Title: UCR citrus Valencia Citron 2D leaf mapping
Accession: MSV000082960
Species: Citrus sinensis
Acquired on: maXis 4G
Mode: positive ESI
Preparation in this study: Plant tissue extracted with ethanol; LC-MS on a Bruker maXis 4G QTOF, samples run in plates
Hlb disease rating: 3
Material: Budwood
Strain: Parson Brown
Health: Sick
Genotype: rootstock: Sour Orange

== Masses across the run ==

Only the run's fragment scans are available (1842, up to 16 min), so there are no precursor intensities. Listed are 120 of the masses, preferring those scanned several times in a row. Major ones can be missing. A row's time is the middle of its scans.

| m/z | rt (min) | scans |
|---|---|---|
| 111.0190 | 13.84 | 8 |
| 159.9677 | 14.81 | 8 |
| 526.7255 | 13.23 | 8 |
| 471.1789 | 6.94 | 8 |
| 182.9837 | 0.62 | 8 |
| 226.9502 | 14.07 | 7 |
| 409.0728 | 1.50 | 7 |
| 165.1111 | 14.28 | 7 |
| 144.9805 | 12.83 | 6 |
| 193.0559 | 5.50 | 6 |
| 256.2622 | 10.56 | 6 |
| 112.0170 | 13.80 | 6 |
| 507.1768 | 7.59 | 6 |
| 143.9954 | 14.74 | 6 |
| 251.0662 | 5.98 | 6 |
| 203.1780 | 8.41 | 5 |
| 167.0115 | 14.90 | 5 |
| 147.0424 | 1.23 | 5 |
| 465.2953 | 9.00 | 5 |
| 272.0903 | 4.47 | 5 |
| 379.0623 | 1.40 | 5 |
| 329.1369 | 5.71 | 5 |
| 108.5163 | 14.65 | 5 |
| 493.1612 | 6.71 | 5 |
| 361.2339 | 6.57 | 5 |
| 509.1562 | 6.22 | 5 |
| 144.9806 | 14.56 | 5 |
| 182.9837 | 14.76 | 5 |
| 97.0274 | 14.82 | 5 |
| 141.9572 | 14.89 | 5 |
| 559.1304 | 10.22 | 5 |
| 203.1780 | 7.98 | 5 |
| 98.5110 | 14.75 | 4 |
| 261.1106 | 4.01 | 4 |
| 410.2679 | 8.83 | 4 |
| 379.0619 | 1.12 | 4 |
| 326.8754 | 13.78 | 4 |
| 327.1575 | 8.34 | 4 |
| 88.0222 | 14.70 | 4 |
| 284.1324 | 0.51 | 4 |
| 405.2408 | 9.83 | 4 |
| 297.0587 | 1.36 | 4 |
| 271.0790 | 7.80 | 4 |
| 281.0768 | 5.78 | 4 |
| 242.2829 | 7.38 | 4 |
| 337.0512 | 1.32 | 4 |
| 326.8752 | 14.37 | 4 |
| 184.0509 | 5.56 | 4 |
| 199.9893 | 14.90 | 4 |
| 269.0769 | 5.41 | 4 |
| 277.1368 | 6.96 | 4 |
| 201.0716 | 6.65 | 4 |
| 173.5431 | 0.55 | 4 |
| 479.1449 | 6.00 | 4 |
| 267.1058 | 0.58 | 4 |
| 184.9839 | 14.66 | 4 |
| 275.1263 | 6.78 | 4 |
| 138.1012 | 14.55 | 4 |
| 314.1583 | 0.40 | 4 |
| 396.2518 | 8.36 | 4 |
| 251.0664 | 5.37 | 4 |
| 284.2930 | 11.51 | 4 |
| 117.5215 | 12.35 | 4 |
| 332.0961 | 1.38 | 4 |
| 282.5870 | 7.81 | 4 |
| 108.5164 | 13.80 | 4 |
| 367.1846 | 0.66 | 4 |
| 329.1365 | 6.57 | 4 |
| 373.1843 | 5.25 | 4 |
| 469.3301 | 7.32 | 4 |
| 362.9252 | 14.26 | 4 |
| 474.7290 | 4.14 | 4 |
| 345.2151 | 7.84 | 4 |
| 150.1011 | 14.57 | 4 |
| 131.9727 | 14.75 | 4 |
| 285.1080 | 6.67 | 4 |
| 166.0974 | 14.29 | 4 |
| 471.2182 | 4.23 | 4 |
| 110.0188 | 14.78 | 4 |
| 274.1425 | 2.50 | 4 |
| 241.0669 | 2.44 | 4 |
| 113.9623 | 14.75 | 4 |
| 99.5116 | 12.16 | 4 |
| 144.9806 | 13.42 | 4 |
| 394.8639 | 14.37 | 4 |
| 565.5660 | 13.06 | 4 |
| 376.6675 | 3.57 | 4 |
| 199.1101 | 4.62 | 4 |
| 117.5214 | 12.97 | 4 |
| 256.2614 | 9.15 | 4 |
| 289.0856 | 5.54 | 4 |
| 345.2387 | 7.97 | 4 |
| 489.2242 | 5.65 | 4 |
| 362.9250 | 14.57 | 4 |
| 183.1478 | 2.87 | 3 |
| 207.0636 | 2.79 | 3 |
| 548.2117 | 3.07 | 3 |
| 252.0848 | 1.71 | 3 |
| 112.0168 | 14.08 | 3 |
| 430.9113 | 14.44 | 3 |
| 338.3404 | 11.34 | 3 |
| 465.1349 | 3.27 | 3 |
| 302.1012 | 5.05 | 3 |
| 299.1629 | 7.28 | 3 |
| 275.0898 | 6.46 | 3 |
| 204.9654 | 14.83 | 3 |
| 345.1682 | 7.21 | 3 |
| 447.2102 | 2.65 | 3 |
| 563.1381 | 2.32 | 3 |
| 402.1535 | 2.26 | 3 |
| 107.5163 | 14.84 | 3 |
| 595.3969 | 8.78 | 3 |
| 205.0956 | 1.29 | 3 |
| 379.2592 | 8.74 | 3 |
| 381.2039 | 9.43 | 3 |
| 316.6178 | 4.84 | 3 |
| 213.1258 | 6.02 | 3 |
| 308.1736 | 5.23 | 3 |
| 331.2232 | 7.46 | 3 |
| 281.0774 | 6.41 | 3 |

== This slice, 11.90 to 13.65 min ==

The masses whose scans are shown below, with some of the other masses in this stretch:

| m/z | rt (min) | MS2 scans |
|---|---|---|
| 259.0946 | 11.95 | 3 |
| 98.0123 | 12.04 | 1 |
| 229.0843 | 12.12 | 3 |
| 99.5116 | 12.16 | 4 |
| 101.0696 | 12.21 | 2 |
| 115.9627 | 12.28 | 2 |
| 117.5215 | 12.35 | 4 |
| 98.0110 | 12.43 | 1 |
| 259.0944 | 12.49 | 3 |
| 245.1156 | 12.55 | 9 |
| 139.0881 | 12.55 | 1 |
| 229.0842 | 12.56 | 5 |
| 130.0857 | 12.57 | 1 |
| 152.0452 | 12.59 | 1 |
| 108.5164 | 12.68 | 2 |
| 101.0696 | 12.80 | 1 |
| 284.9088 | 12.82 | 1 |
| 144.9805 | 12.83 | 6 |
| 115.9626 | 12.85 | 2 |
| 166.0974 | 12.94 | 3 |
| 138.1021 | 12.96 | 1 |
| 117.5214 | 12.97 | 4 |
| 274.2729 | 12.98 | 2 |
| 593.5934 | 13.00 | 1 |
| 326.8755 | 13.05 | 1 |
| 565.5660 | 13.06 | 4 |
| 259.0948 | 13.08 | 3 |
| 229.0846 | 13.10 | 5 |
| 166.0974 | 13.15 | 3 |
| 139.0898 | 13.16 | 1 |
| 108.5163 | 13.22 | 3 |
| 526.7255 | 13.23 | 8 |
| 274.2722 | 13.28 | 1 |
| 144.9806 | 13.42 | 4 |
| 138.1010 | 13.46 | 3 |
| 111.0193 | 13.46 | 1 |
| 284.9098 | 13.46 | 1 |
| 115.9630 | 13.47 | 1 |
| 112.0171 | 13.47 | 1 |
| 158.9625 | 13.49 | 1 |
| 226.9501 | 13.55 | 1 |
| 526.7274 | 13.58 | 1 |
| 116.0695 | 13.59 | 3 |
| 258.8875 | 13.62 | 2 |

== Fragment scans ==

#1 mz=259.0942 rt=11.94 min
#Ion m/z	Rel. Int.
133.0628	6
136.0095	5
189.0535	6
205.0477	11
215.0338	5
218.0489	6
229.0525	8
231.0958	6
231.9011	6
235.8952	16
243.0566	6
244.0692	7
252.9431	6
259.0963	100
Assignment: Tentative composition C15H15O4+. A better scan would help confirm this.

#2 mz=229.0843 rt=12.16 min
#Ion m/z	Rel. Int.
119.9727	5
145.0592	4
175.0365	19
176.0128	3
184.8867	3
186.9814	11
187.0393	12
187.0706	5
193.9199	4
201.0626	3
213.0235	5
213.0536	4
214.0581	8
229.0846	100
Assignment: Tentative composition C14H13O3+.

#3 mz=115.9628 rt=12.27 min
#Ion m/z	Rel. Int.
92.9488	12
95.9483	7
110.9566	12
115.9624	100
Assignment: Likely inorganic or metal-containing ion.

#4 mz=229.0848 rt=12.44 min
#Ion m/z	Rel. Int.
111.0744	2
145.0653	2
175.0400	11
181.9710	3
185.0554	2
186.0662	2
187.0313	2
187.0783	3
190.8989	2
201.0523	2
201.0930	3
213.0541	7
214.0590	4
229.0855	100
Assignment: Tentative composition C14H13O3+.

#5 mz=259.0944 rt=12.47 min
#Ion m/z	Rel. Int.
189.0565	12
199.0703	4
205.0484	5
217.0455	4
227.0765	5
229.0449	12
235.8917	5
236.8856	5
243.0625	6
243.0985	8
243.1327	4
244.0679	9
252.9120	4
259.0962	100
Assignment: Composition C15H15O4+; not identified further. A better scan would help confirm this.

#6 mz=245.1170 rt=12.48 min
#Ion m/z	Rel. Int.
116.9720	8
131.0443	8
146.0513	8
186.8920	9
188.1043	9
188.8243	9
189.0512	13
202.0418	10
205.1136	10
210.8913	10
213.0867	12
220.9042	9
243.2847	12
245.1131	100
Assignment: Tentative composition C15H17O3+. A better scan would help confirm this.

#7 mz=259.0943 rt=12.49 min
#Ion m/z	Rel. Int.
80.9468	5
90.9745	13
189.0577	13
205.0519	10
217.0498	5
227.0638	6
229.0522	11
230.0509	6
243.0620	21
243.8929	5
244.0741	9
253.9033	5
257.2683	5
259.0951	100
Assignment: Composition C15H15O4+; not identified further. A better scan would help confirm this.

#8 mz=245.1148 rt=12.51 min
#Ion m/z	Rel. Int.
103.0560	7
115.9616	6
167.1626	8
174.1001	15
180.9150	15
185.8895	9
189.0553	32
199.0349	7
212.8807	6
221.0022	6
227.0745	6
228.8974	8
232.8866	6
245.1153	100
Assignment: Tentative composition C15H17O3+. A better scan would help confirm this.

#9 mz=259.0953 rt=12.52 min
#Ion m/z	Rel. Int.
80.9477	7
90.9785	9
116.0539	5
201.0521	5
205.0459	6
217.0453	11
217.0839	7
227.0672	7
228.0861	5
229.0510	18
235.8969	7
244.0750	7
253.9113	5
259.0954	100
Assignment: Composition C15H15O4+; not identified further. A better scan would help confirm this.

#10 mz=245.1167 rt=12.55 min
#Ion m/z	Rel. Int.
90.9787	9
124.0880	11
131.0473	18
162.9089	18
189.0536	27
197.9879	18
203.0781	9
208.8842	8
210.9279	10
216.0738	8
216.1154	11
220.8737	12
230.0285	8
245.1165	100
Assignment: Tentatively Osthole, COc1ccc2ccc(=O)oc2c1CC=C(C)C or a related isomer (C15H16O3, [M+H]+).

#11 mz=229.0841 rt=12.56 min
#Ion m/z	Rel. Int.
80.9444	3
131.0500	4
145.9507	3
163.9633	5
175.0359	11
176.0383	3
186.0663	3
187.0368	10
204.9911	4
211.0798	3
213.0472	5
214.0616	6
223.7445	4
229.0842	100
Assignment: Composition C14H13O3+; not identified further. A better scan would help confirm this.

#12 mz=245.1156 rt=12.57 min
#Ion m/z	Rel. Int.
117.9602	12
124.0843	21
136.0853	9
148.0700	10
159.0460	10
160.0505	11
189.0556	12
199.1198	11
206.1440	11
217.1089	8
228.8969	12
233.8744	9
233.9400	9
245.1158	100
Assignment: Tentative composition C15H17O3+. A better scan would help confirm this.

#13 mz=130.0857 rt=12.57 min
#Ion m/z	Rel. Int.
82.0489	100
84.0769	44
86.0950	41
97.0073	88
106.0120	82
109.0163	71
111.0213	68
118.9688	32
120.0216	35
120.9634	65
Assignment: Tentative composition C6H12NO2+. Much of the strong signal is not assigned to this ion.

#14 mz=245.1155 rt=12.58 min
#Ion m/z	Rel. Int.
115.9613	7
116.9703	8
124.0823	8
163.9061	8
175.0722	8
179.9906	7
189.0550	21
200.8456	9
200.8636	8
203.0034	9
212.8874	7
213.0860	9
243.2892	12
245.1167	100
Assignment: Tentative composition C15H17O3+. A better scan would help confirm this.

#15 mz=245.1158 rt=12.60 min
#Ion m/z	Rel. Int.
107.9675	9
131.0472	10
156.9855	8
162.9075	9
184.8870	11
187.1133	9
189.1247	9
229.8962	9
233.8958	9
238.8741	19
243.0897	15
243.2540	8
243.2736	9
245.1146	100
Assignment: Tentative composition C15H17O3+. A better scan would help confirm this.

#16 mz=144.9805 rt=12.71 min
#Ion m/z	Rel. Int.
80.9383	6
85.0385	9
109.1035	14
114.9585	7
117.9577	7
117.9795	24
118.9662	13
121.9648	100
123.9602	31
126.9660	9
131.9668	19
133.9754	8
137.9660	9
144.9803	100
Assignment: Tentative composition C2H7ClO3P+. A better scan would help confirm this. Much of the strong signal is not assigned to this ion.

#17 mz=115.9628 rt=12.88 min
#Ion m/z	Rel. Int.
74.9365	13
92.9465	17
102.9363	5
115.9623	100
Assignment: Likely inorganic or metal-containing ion. A better scan would help confirm this.

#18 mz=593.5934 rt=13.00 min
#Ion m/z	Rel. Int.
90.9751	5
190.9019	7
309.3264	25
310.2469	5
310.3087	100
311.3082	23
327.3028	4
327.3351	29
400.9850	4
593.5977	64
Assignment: Tentatively CCCCCCCCCCCCCCCCCC(=O)NCCNC(=O)CCCCCCCCCCCCCCCCC or a related isomer (C38H76N2O2, [M+H]+). Class: Fatty Acyls. A better scan would help confirm this.
Peak assignments:
m/z 309.3264 C20H41N2+
m/z 310.3087 C20H40NO+
m/z 327.3351 C20H43N2O+
m/z 593.5977 C38H77N2O2+ precursor

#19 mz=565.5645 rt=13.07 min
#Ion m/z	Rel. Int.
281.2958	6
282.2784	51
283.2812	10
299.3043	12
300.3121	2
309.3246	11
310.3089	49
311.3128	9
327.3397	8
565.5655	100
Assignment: [M+H]+ of C36H72N2O2; probably N-[2-(hexadecanoylamino)ethyl]octadecanamide, CCCCCCCCCCCCCCCCCC(=O)NCCNC(=O)CCCCCCCCCCCCCCC or a near isomer.
Peak assignments:
m/z 282.2784 C18H36NO+
m/z 299.3043 C18H39N2O+
m/z 309.3246 C20H41N2+
m/z 310.3089 C20H40NO+
m/z 565.5655 C36H73N2O2+ precursor

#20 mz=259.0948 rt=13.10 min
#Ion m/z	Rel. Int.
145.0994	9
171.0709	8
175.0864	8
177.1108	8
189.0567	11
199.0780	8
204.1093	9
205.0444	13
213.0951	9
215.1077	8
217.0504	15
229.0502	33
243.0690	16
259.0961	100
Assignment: Composition C15H15O4+; not identified further. A better scan would help confirm this.

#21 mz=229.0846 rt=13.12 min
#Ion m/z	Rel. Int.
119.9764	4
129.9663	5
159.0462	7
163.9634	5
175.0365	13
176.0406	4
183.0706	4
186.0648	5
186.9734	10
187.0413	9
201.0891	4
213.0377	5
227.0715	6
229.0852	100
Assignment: Composition C14H13O3+; not identified further. A better scan would help confirm this.

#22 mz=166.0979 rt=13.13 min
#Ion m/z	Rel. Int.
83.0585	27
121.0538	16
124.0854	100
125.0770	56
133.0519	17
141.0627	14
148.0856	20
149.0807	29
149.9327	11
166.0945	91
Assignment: C8H12N3O+; most likely C8H11N3O as [M+H]+. No structure assigned. A better scan would help confirm this.
Structure candidates for C8H11N3O [M+H]+, most likely first:
N-(2,5-dimethylpyrimidin-4-yl)acetamide, CC(=O)Nc1nc(C)ncc1C (in silico) 0.07
CC(=O)Nc1cnc(C)nc1C (in silico) 0.03
CC(=O)Nc1nc(C)cnc1C (in silico) 0.03
none of these 0.87
Peak assignments:
m/z 83.0585 C4H7N2+ (loss of C4H5NO)
m/z 124.0854 C6H10N3+ (loss of C2H2O)
m/z 148.0856 C8H10N3+ (loss of H2O)
m/z 166.0945 C8H12N3O+ precursor

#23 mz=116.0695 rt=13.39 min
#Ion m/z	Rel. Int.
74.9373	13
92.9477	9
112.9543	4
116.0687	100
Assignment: Tentative composition C5H10NO2+. A better scan would help confirm this.

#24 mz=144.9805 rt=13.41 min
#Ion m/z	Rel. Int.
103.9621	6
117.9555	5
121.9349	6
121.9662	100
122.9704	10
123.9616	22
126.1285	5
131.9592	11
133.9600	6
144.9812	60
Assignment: Likely inorganic or metal-containing ion.

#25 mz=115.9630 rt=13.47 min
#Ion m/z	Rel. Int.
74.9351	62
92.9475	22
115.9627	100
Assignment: Likely inorganic or metal-containing ion. A better scan would help confirm this.

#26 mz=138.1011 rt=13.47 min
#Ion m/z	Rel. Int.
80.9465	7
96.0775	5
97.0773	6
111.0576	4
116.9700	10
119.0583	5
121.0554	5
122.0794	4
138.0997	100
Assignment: Tentative composition C5H13N3Na+. A better scan would help confirm this.

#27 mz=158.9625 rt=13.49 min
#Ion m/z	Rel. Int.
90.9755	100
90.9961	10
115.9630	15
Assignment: Likely salt cluster ion. A better scan would help confirm this.

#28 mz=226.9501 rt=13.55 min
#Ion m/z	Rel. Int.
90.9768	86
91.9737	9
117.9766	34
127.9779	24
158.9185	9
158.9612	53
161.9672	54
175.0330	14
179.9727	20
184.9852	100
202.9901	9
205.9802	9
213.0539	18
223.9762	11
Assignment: Likely salt cluster ion.

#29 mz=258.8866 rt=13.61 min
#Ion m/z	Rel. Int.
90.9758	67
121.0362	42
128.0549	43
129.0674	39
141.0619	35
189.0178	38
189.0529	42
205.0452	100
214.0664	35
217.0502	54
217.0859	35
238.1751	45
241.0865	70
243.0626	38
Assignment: Likely inorganic or metal-containing ion. A better scan would help confirm this.

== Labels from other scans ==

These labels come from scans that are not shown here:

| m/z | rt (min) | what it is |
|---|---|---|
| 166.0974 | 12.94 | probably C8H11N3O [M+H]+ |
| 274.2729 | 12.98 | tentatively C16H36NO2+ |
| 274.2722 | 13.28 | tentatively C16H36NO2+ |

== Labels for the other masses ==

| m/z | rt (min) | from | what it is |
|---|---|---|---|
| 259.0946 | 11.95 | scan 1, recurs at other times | tentatively C15H15O4+ (perhaps background, or a peak's tail) |
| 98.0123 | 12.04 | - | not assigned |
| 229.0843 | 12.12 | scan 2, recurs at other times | tentatively C14H13O3+ (perhaps background, or a peak's tail) |
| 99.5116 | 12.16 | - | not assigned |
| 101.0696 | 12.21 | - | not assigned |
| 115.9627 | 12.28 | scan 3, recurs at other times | probably an inorganic or metal-containing ion (perhaps background, or a peak's tail) |
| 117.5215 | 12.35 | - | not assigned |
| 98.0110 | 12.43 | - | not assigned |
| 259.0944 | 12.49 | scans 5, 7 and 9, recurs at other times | probably C15H15O4+ (perhaps background, or a peak's tail) |
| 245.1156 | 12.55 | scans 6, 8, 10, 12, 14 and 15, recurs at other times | tentatively Osthole or an isomer, C15H16O3 [M+H]+ (perhaps background, or a peak's tail) |
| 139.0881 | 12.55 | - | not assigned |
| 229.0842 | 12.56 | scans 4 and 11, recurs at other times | tentatively C14H13O3+ (perhaps background, or a peak's tail) |
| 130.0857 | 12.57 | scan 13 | tentatively C6H12NO2+ (the spectrum may be mixed) |
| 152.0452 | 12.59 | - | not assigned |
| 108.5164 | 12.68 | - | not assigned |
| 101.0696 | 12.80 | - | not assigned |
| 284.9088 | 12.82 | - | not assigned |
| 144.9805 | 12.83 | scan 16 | tentatively C2H7ClO3P+ (the spectrum may be mixed) |
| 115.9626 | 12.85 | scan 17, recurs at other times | probably an inorganic or metal-containing ion (perhaps background, or a peak's tail) |
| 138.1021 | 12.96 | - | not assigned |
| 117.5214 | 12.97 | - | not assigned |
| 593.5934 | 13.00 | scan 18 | tentatively CCCCCCCCCCCCCCCCCC(=O)NCCNC(=O)CCCCCCCCCCCCCCCCC or an isomer, C38H76N2O2 [M+H]+, usually a lab contaminant |
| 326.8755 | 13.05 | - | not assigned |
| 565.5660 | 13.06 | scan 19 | likely N-[2-(hexadecanoylamino)ethyl]octadecanamide or an isomer, C36H72N2O2 [M+H]+, usually a lab contaminant |
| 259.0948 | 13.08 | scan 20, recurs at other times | probably C15H15O4+ (perhaps background, or a peak's tail) |
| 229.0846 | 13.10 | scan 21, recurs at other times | probably C14H13O3+ (perhaps background, or a peak's tail) |
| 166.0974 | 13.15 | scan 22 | probably C8H11N3O [M+H]+ |
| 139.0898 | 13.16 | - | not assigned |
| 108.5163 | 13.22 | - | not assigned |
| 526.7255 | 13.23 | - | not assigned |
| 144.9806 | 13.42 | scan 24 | probably an inorganic or metal-containing ion |
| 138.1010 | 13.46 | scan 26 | tentatively C5H13N3Na+ |
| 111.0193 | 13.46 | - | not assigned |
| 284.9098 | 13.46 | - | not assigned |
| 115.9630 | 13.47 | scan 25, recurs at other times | probably an inorganic or metal-containing ion (perhaps background, or a peak's tail) |
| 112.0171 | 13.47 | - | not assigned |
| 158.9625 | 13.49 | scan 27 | probably a salt cluster ion |
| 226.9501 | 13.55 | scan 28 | probably a salt cluster ion |
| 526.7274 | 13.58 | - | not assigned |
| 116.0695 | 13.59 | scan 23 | tentatively C5H10NO2+ |
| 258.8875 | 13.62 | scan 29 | probably an inorganic or metal-containing ion |